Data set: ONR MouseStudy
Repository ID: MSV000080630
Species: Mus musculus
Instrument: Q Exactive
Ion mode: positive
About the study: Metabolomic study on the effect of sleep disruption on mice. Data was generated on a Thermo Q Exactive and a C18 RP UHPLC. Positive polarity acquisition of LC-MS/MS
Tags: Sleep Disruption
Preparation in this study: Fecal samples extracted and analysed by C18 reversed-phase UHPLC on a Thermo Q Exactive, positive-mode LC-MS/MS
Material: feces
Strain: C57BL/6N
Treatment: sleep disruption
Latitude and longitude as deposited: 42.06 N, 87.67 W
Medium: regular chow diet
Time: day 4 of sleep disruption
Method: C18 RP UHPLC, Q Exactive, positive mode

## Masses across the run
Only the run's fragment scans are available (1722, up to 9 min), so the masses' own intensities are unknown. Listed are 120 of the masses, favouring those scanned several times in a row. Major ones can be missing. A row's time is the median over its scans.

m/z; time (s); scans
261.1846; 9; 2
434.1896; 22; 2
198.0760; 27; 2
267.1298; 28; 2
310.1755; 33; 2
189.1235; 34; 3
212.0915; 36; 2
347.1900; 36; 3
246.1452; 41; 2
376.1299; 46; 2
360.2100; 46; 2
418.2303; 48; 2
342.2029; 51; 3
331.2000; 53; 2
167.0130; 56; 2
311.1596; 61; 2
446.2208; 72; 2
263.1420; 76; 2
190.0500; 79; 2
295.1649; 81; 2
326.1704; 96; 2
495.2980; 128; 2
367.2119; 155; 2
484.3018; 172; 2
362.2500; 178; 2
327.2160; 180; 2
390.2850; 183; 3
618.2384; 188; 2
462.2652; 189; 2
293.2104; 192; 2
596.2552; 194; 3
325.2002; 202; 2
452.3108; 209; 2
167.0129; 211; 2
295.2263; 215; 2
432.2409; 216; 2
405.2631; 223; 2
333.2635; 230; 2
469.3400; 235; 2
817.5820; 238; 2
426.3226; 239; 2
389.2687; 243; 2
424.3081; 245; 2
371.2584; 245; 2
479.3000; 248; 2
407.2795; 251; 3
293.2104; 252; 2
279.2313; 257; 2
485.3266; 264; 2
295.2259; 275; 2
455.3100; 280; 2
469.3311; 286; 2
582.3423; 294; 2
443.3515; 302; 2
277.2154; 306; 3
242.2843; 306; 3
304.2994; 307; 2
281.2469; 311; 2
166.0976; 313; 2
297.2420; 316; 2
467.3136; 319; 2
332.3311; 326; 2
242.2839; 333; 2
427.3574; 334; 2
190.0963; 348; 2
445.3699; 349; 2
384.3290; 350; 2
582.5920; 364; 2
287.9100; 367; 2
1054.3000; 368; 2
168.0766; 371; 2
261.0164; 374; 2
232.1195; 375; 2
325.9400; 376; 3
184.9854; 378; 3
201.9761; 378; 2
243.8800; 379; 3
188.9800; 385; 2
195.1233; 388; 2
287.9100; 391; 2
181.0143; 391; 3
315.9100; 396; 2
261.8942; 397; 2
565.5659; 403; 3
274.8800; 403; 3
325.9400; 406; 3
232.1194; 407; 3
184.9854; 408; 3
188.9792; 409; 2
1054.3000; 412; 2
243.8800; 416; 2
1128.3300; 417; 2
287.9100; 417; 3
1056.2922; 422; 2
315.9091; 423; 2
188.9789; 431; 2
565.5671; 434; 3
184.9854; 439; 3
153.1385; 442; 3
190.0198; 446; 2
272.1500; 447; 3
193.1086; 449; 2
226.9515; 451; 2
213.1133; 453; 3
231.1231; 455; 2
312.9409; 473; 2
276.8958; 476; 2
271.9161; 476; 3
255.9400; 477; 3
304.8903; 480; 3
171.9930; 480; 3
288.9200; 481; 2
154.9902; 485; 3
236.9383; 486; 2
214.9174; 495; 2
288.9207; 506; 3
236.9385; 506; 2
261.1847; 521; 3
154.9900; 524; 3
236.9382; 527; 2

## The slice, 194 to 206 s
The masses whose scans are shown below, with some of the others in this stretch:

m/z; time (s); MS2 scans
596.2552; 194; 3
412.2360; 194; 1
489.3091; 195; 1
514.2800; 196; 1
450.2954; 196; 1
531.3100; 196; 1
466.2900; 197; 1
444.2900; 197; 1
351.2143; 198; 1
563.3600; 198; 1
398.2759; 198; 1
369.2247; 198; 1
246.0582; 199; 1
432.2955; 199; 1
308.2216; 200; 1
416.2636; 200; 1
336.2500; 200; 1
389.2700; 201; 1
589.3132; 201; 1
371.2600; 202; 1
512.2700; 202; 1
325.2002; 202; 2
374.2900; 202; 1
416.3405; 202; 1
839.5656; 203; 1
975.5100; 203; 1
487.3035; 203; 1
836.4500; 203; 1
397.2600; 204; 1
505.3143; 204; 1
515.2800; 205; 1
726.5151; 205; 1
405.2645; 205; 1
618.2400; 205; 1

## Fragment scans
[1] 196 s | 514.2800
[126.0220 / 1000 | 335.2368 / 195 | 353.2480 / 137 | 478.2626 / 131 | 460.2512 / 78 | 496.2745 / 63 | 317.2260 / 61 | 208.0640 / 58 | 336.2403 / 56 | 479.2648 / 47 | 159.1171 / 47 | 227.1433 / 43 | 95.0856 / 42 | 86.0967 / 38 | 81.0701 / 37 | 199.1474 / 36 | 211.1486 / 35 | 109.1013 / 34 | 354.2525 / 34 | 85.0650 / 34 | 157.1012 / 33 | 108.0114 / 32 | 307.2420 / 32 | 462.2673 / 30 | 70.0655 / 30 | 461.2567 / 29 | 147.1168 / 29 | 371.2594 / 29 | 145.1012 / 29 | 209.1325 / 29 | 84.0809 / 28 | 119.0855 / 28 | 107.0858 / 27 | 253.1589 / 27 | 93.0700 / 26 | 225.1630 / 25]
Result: [M+H]+ of C26H43NO7S; best candidate, uncertain: 7-oxo-taurodeoxycholate, CC(CCC(=O)NCCS(=O)(=O)O)C1CCC2C3C(=O)CC4CC(O)CCC4(C)C3CC(O)C12C. Likely class: Steroids and steroid derivatives.
Peak assignments: 95.0856 C7H11+; 126.0220 C2H8NO3S+; 159.1171 C12H15+; 208.0640 C7H14NO4S+; 227.1433 C16H19O+; 317.2260 C24H29+; 335.2368 C24H31O+; 353.2480 C24H33O2+; 460.2512 C26H38NO4S+; 478.2626 C26H40NO5S+; 496.2745 C26H42NO6S+
Chance of each structure for C26H43NO7S [M+H]+: 7-oxo-taurodeoxycholate, CC(CCC(=O)NCCS(=O)(=O)O)C1CCC2C3C(=O)CC4CC(O)CCC4(C)C3CC(O)C12C 0.52; none of these 0.48

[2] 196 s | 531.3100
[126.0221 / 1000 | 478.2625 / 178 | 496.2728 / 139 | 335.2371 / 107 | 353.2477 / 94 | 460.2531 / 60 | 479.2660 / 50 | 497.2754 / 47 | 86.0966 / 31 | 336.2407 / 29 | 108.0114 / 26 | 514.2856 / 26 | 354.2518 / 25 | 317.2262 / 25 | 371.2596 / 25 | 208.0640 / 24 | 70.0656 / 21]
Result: Comes out with scan 1, and the two masses fit one molecule, C26H43NO7S, as [M+H]+ there and [M+NH4]+ here. That would make the ion C26H47N2O7S+.
Peak assignments: 126.0221 C2H8NO3S+; 460.2531 C26H38NO4S+; 478.2625 C26H40NO5S+; 496.2728 C26H42NO6S+
Chance of each structure for C26H43NO7S [M+NH4]+: CC(CCC(=O)NCCS(=O)(=O)O)C1CCC2C3C(=O)C(O)C4CC(O)CCC4(C)C3CCC12C (in silico) 0.14; 7-oxo-taurodeoxycholate, CC(CCC(=O)NCCS(=O)(=O)O)C1CCC2C3C(=O)CC4CC(O)CCC4(C)C3CC(O)C12C 0.14; none of these 0.72

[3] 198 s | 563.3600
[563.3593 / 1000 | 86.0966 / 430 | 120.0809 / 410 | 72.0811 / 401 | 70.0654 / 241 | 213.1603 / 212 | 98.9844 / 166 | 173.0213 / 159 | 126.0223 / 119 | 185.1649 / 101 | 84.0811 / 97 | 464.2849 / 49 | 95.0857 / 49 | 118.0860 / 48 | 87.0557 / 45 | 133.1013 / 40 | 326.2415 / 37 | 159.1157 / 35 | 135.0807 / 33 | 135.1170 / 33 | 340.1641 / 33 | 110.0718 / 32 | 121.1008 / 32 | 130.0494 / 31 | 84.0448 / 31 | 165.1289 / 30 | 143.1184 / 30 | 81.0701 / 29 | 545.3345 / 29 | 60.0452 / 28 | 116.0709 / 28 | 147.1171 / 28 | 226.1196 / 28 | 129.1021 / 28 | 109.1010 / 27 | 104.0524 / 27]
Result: By mass alone: 147.1171 C11H15+, 135.1170 C10H15+, 133.1013 C10H13+, 121.1008 C9H13+, 120.0809 C8H10N+, 118.0860 C5H12NO2+, 116.0709 C5H10NO2+, 109.1010 C8H13+, 95.0857 C7H11+, 87.0557 C3H7N2O+, 86.0966 C5H12N+, 84.0811 C5H10N+, 84.0448 C4H6NO+, 81.0701 C6H9+, 72.0811 C4H10N+, 70.0654 C4H8N+, 60.0452 C2H6NO+.

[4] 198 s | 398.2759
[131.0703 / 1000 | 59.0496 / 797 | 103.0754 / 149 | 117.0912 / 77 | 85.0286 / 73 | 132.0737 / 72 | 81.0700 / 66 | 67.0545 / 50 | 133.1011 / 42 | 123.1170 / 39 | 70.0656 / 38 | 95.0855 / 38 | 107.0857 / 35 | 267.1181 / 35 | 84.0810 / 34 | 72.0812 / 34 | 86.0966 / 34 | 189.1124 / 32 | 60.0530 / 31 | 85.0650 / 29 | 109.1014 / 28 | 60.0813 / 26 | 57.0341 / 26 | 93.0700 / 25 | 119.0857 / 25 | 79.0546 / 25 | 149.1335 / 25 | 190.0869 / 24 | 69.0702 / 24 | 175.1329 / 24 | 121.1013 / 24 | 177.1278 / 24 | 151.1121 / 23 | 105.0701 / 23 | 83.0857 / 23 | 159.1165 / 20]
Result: C18H40NO8+; most likely C18H36O8 as [M+NH4]+. No structure assigned. Likely class: Organooxygen compounds. This scan alone may not settle the call.
Peak assignments: 59.0496 C3H7O+; 67.0545 C5H7+; 81.0700 C6H9+; 85.0286 C4H5O2+; 103.0754 C5H11O2+; 117.0912 C6H13O2+; 131.0703 C6H11O3+; 133.1011 C10H13+
Chance of each structure for C18H36O8 [M+NH4]+: CC(O)COC(C)COC(C)COC(C)COC(C)COC(C)C(=O)O (in silico) 0.16; CC(O)COC(C)COC(C)COC(C)C(=O)OC(C)COC(C)CO 0.03; none of these 0.81

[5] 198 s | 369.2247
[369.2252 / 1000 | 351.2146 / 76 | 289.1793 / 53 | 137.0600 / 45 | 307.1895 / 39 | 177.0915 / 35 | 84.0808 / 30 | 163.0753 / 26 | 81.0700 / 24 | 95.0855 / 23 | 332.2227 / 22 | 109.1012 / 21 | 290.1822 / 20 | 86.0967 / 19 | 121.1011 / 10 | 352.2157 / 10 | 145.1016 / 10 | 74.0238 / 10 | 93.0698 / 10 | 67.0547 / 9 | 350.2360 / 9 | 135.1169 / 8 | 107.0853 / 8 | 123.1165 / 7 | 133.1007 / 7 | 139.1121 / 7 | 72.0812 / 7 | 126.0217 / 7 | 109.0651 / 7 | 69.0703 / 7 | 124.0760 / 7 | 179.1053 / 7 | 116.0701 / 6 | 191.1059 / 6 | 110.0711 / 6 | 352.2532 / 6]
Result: Losses from the precursor: H2O to 351.2146. By mass alone: 145.1016 C11H13+, 135.1169 C10H15+, 123.1165 C9H15+, 121.1011 C9H13+, 116.0701 C5H10NO2+, 109.1012 C8H13+, 107.0853 C8H11+, 95.0855 C7H11+, 93.0698 C7H9+, 86.0967 C5H12N+, 84.0808 C5H10N+, 81.0700 C6H9+, 74.0238 C2H4NO2+, 72.0812 C4H10N+, 69.0703 C5H9+, 67.0547 C5H7+.

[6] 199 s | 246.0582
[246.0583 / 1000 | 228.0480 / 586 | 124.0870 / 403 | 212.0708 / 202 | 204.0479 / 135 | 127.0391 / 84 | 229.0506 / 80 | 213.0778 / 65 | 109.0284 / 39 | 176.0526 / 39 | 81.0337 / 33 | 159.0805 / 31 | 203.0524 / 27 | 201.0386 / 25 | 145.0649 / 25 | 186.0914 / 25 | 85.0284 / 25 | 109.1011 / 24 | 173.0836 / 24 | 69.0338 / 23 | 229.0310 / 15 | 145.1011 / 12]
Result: C13H12NO2S+; most likely C13H11NO2S as [M+H]+. No structure assigned.
Peak assignments: 81.0337 C5H5O+; 85.0284 C4H5O2+; 109.0284 C6H5O2+; 145.0649 C10H9O+; 159.0805 C11H11O+; 176.0526 C10H10NS+; 186.0914 C12H12NO+; 201.0386 C12H9OS+; 203.0524 C12H11OS+; 204.0479 C11H10NOS+; 212.0708 C13H10NO2+; 213.0778 C13H11NO2+•; 228.0480 C13H10NOS+; 246.0583 precursor

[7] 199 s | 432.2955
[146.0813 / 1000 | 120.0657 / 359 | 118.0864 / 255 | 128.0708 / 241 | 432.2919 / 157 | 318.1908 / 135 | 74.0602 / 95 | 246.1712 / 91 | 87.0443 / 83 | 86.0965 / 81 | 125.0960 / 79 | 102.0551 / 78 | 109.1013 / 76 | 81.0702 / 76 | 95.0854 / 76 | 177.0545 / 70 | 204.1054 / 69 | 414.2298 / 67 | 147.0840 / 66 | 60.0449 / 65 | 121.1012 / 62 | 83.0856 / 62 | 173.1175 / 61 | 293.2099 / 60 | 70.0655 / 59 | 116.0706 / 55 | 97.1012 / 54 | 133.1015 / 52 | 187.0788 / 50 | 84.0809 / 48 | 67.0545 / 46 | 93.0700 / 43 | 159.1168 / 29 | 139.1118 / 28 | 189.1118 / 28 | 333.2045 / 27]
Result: By mass alone: 146.0813 C6H12NO3+, 133.1015 C10H13+, 121.1012 C9H13+, 120.0657 C4H10NO3+, 118.0864 C5H12NO2+, 116.0706 C5H10NO2+, 109.1013 C8H13+, 102.0551 C4H8NO2+, 97.1012 C7H13+, 95.0854 C7H11+, 87.0443 C4H7O2+, 86.0965 C5H12N+, 83.0856 C6H11+, 81.0702 C6H9+, 74.0602 C3H8NO+, 70.0655 C4H8N+, 60.0449 C2H6NO+. Formula candidates: C22H42NO7+ 0.44.

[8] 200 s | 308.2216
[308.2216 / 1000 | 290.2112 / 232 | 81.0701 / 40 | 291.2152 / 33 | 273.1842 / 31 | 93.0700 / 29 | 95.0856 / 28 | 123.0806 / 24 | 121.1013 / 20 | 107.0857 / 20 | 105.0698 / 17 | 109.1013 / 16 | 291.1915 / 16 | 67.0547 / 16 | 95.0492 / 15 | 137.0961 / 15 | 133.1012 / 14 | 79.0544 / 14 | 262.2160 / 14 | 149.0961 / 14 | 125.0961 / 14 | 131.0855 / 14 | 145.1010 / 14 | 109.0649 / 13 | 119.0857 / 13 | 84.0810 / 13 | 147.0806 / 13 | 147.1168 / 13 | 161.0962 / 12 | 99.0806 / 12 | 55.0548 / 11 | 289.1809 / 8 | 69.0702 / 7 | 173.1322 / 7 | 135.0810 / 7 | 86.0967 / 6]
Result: Ion formula C18H30NO3+; adduct and structure open.
Peak assignments: 55.0548 C4H7+; 67.0547 C5H7+; 79.0544 C6H7+; 81.0701 C6H9+; 84.0810 C5H10N+; 93.0700 C7H9+; 95.0492 C6H7O+; 95.0856 C7H11+; 99.0806 C6H11O+; 105.0698 C8H9+; 107.0857 C8H11+; 109.0649 C7H9O+; 109.1013 C8H13+; 119.0857 C9H11+; 121.1013 C9H13+; 123.0806 C8H11O+; 125.0961 C8H13O+; 131.0855 C10H11+; 133.1012 C10H13+; 137.0961 C9H13O+; 145.1010 C11H13+; 147.0806 C10H11O+; 147.1168 C11H15+; 149.0961 C10H13O+; 161.0962 C11H13O+; 262.2160 C17H28NO+; 273.1842 C18H25O2+; 290.2112 C18H28NO2+; 308.2216 precursor

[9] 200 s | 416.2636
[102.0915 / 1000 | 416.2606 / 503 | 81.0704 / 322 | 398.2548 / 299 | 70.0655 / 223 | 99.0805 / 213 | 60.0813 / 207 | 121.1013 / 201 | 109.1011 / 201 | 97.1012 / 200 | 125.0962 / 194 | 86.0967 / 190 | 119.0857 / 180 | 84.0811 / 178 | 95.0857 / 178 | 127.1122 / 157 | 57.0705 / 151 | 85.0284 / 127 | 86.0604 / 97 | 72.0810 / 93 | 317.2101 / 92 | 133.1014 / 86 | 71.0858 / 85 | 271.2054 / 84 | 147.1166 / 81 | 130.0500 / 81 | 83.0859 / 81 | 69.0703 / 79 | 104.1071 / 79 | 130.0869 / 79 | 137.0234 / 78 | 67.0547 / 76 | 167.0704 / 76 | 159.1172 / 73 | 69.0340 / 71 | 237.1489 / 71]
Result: Ion formula probably C21H38NO7+. The call may need more than this one scan.
Peak assignments: 57.0705 C4H9+; 67.0547 C5H7+; 69.0340 C4H5O+; 69.0703 C5H9+; 71.0858 C5H11+; 81.0704 C6H9+; 83.0859 C6H11+; 85.0284 C4H5O2+; 95.0857 C7H11+; 97.1012 C7H13+; 99.0805 C6H11O+; 109.1011 C8H13+; 119.0857 C9H11+; 121.1013 C9H13+; 125.0962 C8H13O+; 127.1122 C8H15O+; 133.1014 C10H13+; 137.0234 C7H5O3+; 147.1166 C11H15+; 159.1172 C12H15+; 167.0704 C9H11O3+; 237.1489 C14H21O3+; 271.2054 C19H27O+; 317.2101 C20H29O3+; 398.2548 C21H36NO6+; 416.2606 precursor

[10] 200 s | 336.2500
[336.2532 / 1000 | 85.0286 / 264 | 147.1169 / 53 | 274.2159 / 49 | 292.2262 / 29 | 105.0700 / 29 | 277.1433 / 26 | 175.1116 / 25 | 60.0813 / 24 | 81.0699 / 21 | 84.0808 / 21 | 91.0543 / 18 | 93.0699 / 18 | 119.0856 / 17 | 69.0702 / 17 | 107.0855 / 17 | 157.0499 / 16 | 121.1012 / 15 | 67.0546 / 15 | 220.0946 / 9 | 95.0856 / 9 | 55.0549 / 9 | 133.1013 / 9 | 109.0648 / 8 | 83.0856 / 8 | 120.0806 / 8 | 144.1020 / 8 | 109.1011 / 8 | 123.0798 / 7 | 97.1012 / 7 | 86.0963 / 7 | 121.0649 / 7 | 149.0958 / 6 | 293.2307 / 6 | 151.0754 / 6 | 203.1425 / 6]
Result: Ion formula probably C20H34NO3+.
Peak assignments: 60.0813 C3H10N+; 67.0546 C5H7+; 69.0702 C5H9+; 81.0699 C6H9+; 84.0808 C5H10N+; 85.0286 C4H5O2+; 91.0543 C7H7+; 93.0699 C7H9+; 105.0700 C8H9+; 107.0855 C8H11+; 119.0856 C9H11+; 121.1012 C9H13+; 147.1169 C11H15+; 175.1116 C12H15O+; 274.2159 C18H28NO+; 292.2262 C18H30NO2+; 336.2532 precursor

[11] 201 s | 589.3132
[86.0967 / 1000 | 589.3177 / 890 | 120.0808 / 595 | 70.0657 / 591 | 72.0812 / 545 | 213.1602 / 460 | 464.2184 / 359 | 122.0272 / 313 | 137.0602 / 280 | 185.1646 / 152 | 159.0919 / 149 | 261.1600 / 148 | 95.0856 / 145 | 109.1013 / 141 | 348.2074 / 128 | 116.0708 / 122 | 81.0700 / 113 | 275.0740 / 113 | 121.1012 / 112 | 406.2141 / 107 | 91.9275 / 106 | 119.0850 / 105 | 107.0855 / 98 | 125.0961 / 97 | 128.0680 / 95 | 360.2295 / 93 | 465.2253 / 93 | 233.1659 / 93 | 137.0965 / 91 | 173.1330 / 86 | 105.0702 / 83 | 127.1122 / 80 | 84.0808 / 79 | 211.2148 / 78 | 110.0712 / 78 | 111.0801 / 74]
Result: By mass alone: 173.1330 C13H17+, 121.1012 C9H13+, 120.0808 C8H10N+, 116.0708 C5H10NO2+, 109.1013 C8H13+, 107.0855 C8H11+, 105.0702 C8H9+, 95.0856 C7H11+, 86.0967 C5H12N+, 84.0808 C5H10N+, 81.0700 C6H9+, 72.0812 C4H10N+, 70.0657 C4H8N+.

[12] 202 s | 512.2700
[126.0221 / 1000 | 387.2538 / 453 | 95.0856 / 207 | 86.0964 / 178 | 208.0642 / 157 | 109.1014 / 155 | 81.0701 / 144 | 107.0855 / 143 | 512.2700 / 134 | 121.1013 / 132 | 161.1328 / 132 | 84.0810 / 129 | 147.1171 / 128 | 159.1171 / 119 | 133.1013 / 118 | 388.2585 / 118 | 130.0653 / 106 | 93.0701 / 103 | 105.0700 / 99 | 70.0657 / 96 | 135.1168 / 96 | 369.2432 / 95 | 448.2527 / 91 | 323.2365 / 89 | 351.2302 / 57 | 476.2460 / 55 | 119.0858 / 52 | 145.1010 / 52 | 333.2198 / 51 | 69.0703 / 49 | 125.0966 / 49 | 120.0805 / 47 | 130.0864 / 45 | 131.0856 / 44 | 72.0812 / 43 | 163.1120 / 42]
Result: C26H42NO7S+; most likely C26H41NO7S as [M+H]+. No structure assigned. Likely class: Steroids and steroid derivatives.
Peak assignments: 69.0703 C5H9+; 70.0657 C4H8N+; 72.0812 C4H10N+; 81.0701 C6H9+; 84.0810 C5H10N+; 86.0964 C5H12N+; 93.0701 C7H9+; 95.0856 C7H11+; 105.0700 C8H9+; 107.0855 C8H11+; 109.1014 C8H13+; 119.0858 C9H11+; 120.0805 C8H10N+; 121.1013 C9H13+; 125.0966 C8H13O+; 126.0221 C2H8NO3S+; 130.0653 C9H8N+; 130.0864 C6H12NO2+; 131.0856 C10H11+; 133.1013 C10H13+; 135.1168 C10H15+; 145.1010 C11H13+; 147.1171 C11H15+; 159.1171 C12H15+; 161.1328 C12H17+; 163.1120 C11H15O+; 208.0642 C7H14NO4S+; 323.2365 C23H31O+; 333.2198 C24H29O+; 351.2302 C24H31O2+; 448.2527 C25H38NO4S+; 476.2460 C26H38NO5S+; 512.2700 precursor

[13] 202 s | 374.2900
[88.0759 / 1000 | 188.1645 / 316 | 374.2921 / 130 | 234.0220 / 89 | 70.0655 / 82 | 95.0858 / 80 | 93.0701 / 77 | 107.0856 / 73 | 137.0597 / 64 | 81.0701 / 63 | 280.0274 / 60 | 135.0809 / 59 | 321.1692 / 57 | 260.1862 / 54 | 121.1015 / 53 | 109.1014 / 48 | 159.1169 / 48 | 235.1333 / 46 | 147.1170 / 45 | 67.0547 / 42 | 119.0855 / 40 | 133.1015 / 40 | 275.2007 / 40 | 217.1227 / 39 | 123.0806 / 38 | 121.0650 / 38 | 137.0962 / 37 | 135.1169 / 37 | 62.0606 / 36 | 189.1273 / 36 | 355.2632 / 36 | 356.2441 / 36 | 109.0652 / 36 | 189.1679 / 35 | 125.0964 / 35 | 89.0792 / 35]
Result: Ion formula probably C20H40NO5+. This scan alone may not settle the call.
Peak assignments: 67.0547 C5H7+; 70.0655 C4H8N+; 81.0701 C6H9+; 88.0759 C4H10NO+; 93.0701 C7H9+; 95.0858 C7H11+; 107.0856 C8H11+; 109.1014 C8H13+; 119.0855 C9H11+; 121.1015 C9H13+; 135.0809 C9H11O+; 137.0597 C8H9O2+; 147.1170 C11H15+; 159.1169 C12H15+; 188.1645 C10H22NO2+; 260.1862 C13H26NO4+; 374.2921 precursor

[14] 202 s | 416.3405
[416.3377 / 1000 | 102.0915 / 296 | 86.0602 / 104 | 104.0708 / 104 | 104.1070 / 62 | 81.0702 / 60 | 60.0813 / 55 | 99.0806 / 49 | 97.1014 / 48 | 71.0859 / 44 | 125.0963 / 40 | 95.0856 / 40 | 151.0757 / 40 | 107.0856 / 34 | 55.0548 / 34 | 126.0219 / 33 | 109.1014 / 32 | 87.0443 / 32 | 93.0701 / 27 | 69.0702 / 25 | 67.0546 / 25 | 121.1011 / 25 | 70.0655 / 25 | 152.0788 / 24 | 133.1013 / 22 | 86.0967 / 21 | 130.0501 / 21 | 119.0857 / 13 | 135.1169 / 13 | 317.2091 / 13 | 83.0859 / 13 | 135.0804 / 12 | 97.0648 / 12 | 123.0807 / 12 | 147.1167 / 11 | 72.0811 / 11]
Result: By mass alone: 133.1013 C10H13+, 130.0501 C5H8NO3+, 121.1011 C9H13+, 109.1014 C8H13+, 107.0856 C8H11+, 104.1070 C5H14NO+, 104.0708 C4H10NO2+, 97.1014 C7H13+, 95.0856 C7H11+, 93.0701 C7H9+, 87.0443 C4H7O2+, 86.0967 C5H12N+, 86.0602 C4H8NO+, 81.0702 C6H9+, 71.0859 C5H11+, 70.0655 C4H8N+, 69.0702 C5H9+, 67.0546 C5H7+, 60.0813 C3H10N+, 55.0548 C4H7+.

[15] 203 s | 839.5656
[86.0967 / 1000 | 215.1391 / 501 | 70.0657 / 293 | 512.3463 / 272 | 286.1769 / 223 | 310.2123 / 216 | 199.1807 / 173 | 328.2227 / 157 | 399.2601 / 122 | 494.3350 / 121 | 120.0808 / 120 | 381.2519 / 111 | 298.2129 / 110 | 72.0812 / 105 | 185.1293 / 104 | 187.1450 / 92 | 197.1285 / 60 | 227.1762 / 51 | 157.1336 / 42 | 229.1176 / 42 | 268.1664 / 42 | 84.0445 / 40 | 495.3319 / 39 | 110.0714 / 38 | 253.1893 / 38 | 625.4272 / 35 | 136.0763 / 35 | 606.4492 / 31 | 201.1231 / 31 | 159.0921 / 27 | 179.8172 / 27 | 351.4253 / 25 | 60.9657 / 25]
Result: By mass alone: 120.0808 C8H10N+, 86.0967 C5H12N+, 72.0812 C4H10N+, 70.0657 C4H8N+.

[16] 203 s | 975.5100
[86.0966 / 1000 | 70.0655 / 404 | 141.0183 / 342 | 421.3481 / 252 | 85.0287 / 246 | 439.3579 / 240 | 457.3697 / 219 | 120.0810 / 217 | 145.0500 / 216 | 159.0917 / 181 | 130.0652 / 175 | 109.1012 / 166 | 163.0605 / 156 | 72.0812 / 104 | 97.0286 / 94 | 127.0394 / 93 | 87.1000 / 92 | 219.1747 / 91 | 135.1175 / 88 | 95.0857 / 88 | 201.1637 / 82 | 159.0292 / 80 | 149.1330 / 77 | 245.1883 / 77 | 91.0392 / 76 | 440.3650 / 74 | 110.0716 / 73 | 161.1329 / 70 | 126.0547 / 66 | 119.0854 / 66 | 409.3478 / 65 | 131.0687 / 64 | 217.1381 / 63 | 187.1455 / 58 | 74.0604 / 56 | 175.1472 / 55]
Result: By mass alone: 161.1329 C12H17+, 159.0917 C10H11N2+, 149.1330 C11H17+, 135.1175 C10H15+, 130.0652 C9H8N+, 120.0810 C8H10N+, 119.0854 C9H11+, 109.1012 C8H13+, 95.0857 C7H11+, 91.0392 C3H7O3+, 86.0966 C5H12N+, 85.0287 C4H5O2+, 74.0604 C3H8NO+, 72.0812 C4H10N+, 70.0655 C4H8N+.

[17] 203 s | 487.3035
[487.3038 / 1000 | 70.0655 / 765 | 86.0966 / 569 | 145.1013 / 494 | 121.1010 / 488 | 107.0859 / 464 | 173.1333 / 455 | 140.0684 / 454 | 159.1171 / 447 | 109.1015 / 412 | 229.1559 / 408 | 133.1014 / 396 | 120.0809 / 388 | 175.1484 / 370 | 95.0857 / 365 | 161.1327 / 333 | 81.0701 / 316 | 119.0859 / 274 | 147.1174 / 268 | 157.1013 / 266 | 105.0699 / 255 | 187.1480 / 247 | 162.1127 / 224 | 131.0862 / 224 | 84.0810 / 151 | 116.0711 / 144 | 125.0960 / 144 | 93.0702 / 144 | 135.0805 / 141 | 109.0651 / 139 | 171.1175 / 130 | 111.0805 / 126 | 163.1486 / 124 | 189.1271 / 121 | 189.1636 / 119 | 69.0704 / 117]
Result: By mass alone: 173.1333 C13H17+, 171.1175 C13H15+, 163.1486 C12H19+, 161.1327 C12H17+, 159.1171 C12H15+, 157.1013 C12H13+, 147.1174 C11H15+, 145.1013 C11H13+, 133.1014 C10H13+, 131.0862 C10H11+, 121.1010 C9H13+, 120.0809 C8H10N+, 119.0859 C9H11+, 116.0711 C5H10NO2+, 109.1015 C8H13+, 107.0859 C8H11+, 105.0699 C8H9+, 95.0857 C7H11+, 93.0702 C7H9+, 86.0966 C5H12N+, 84.0810 C5H10N+, 81.0701 C6H9+, 70.0655 C4H8N+, 69.0704 C5H9+.

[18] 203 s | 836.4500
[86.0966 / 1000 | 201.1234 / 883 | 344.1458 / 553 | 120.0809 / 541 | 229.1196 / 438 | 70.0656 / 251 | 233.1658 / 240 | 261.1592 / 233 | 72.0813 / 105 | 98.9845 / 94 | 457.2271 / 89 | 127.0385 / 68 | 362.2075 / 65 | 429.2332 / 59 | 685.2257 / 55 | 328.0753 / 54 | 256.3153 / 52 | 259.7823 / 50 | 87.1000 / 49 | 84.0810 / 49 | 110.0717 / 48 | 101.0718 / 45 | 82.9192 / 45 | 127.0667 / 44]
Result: Ion formula probably C38H62N9O12+.
Peak assignments: 70.0656 C4H8N+; 72.0813 C4H10N+; 84.0810 C5H10N+; 86.0966 C5H12N+; 101.0718 C4H9N2O+; 110.0717 C5H8N3+; 120.0809 C8H10N+; 127.0385 C6H7O3+; 201.1234 C9H17N2O3+; 233.1658 C14H21N2O+

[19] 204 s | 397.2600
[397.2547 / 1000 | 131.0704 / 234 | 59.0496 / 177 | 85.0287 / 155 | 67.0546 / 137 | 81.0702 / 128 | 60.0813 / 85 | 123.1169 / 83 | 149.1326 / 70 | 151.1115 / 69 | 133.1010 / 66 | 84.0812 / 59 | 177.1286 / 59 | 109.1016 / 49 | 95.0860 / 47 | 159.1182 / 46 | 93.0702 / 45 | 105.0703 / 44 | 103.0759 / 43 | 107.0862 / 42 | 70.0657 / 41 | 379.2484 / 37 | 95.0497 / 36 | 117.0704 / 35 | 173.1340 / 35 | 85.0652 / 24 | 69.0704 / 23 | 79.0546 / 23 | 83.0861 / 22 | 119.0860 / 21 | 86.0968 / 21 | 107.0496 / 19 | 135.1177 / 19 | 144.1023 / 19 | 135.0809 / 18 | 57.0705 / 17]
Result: Losses from the precursor: H2O to 379.2484. By mass alone: 159.1182 C12H15+, 149.1326 C11H17+, 135.1177 C10H15+, 133.1010 C10H13+, 123.1169 C9H15+, 119.0860 C9H11+, 117.0704 C9H9+, 109.1016 C8H13+, 107.0862 C8H11+, 105.0703 C8H9+, 95.0860 C7H11+, 93.0702 C7H9+, 86.0968 C5H12N+, 85.0287 C4H5O2+, 84.0812 C5H10N+, 83.0861 C6H11+, 81.0702 C6H9+, 79.0546 C6H7+, 70.0657 C4H8N+, 69.0704 C5H9+, 67.0546 C5H7+, 60.0813 C3H10N+, 59.0496 C3H7O+, 57.0705 C4H9+. Formula candidates: C21H38N2O3P+ 0.11.

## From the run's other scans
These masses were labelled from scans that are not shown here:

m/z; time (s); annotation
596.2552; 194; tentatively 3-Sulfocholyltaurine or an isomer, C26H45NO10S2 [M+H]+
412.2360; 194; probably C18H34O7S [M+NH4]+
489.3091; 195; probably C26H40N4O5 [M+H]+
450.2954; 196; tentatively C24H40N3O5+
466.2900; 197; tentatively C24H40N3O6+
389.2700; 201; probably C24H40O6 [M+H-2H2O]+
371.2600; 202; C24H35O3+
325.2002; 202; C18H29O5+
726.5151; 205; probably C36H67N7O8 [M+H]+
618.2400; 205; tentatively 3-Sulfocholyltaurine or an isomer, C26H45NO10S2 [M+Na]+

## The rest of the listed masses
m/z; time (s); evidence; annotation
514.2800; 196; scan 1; tentatively 7-oxo-taurodeoxycholate, C26H43NO7S [M+H]+
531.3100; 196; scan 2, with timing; probably [M+NH4]+ of the molecule that gives 514.2800 (tentatively 7-oxo-taurodeoxycholate)
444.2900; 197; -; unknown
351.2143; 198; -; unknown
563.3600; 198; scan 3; unknown
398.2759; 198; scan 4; probably C18H36O8 [M+NH4]+
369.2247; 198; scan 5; unknown
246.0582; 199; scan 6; probably C13H11NO2S [M+H]+
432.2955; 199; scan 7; unknown
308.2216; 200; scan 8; C18H30NO3+
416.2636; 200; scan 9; tentatively C21H38NO7+
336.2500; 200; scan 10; tentatively C20H34NO3+
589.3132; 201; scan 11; unknown
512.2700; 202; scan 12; probably C26H41NO7S [M+H]+
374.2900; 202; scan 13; tentatively C20H40NO5+
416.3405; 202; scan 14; unknown
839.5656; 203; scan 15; unknown
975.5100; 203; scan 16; unknown
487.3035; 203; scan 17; unknown
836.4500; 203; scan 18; tentatively C38H62N9O12+
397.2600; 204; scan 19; unknown
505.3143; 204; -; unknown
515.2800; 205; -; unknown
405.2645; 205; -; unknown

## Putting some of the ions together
- At 196 s, 2 masses probably come from one molecule, tentatively 7-oxo-taurodeoxycholate (C26H43NO7S): 514.2800 [M+H]+ and 531.3100 [M+NH4]+.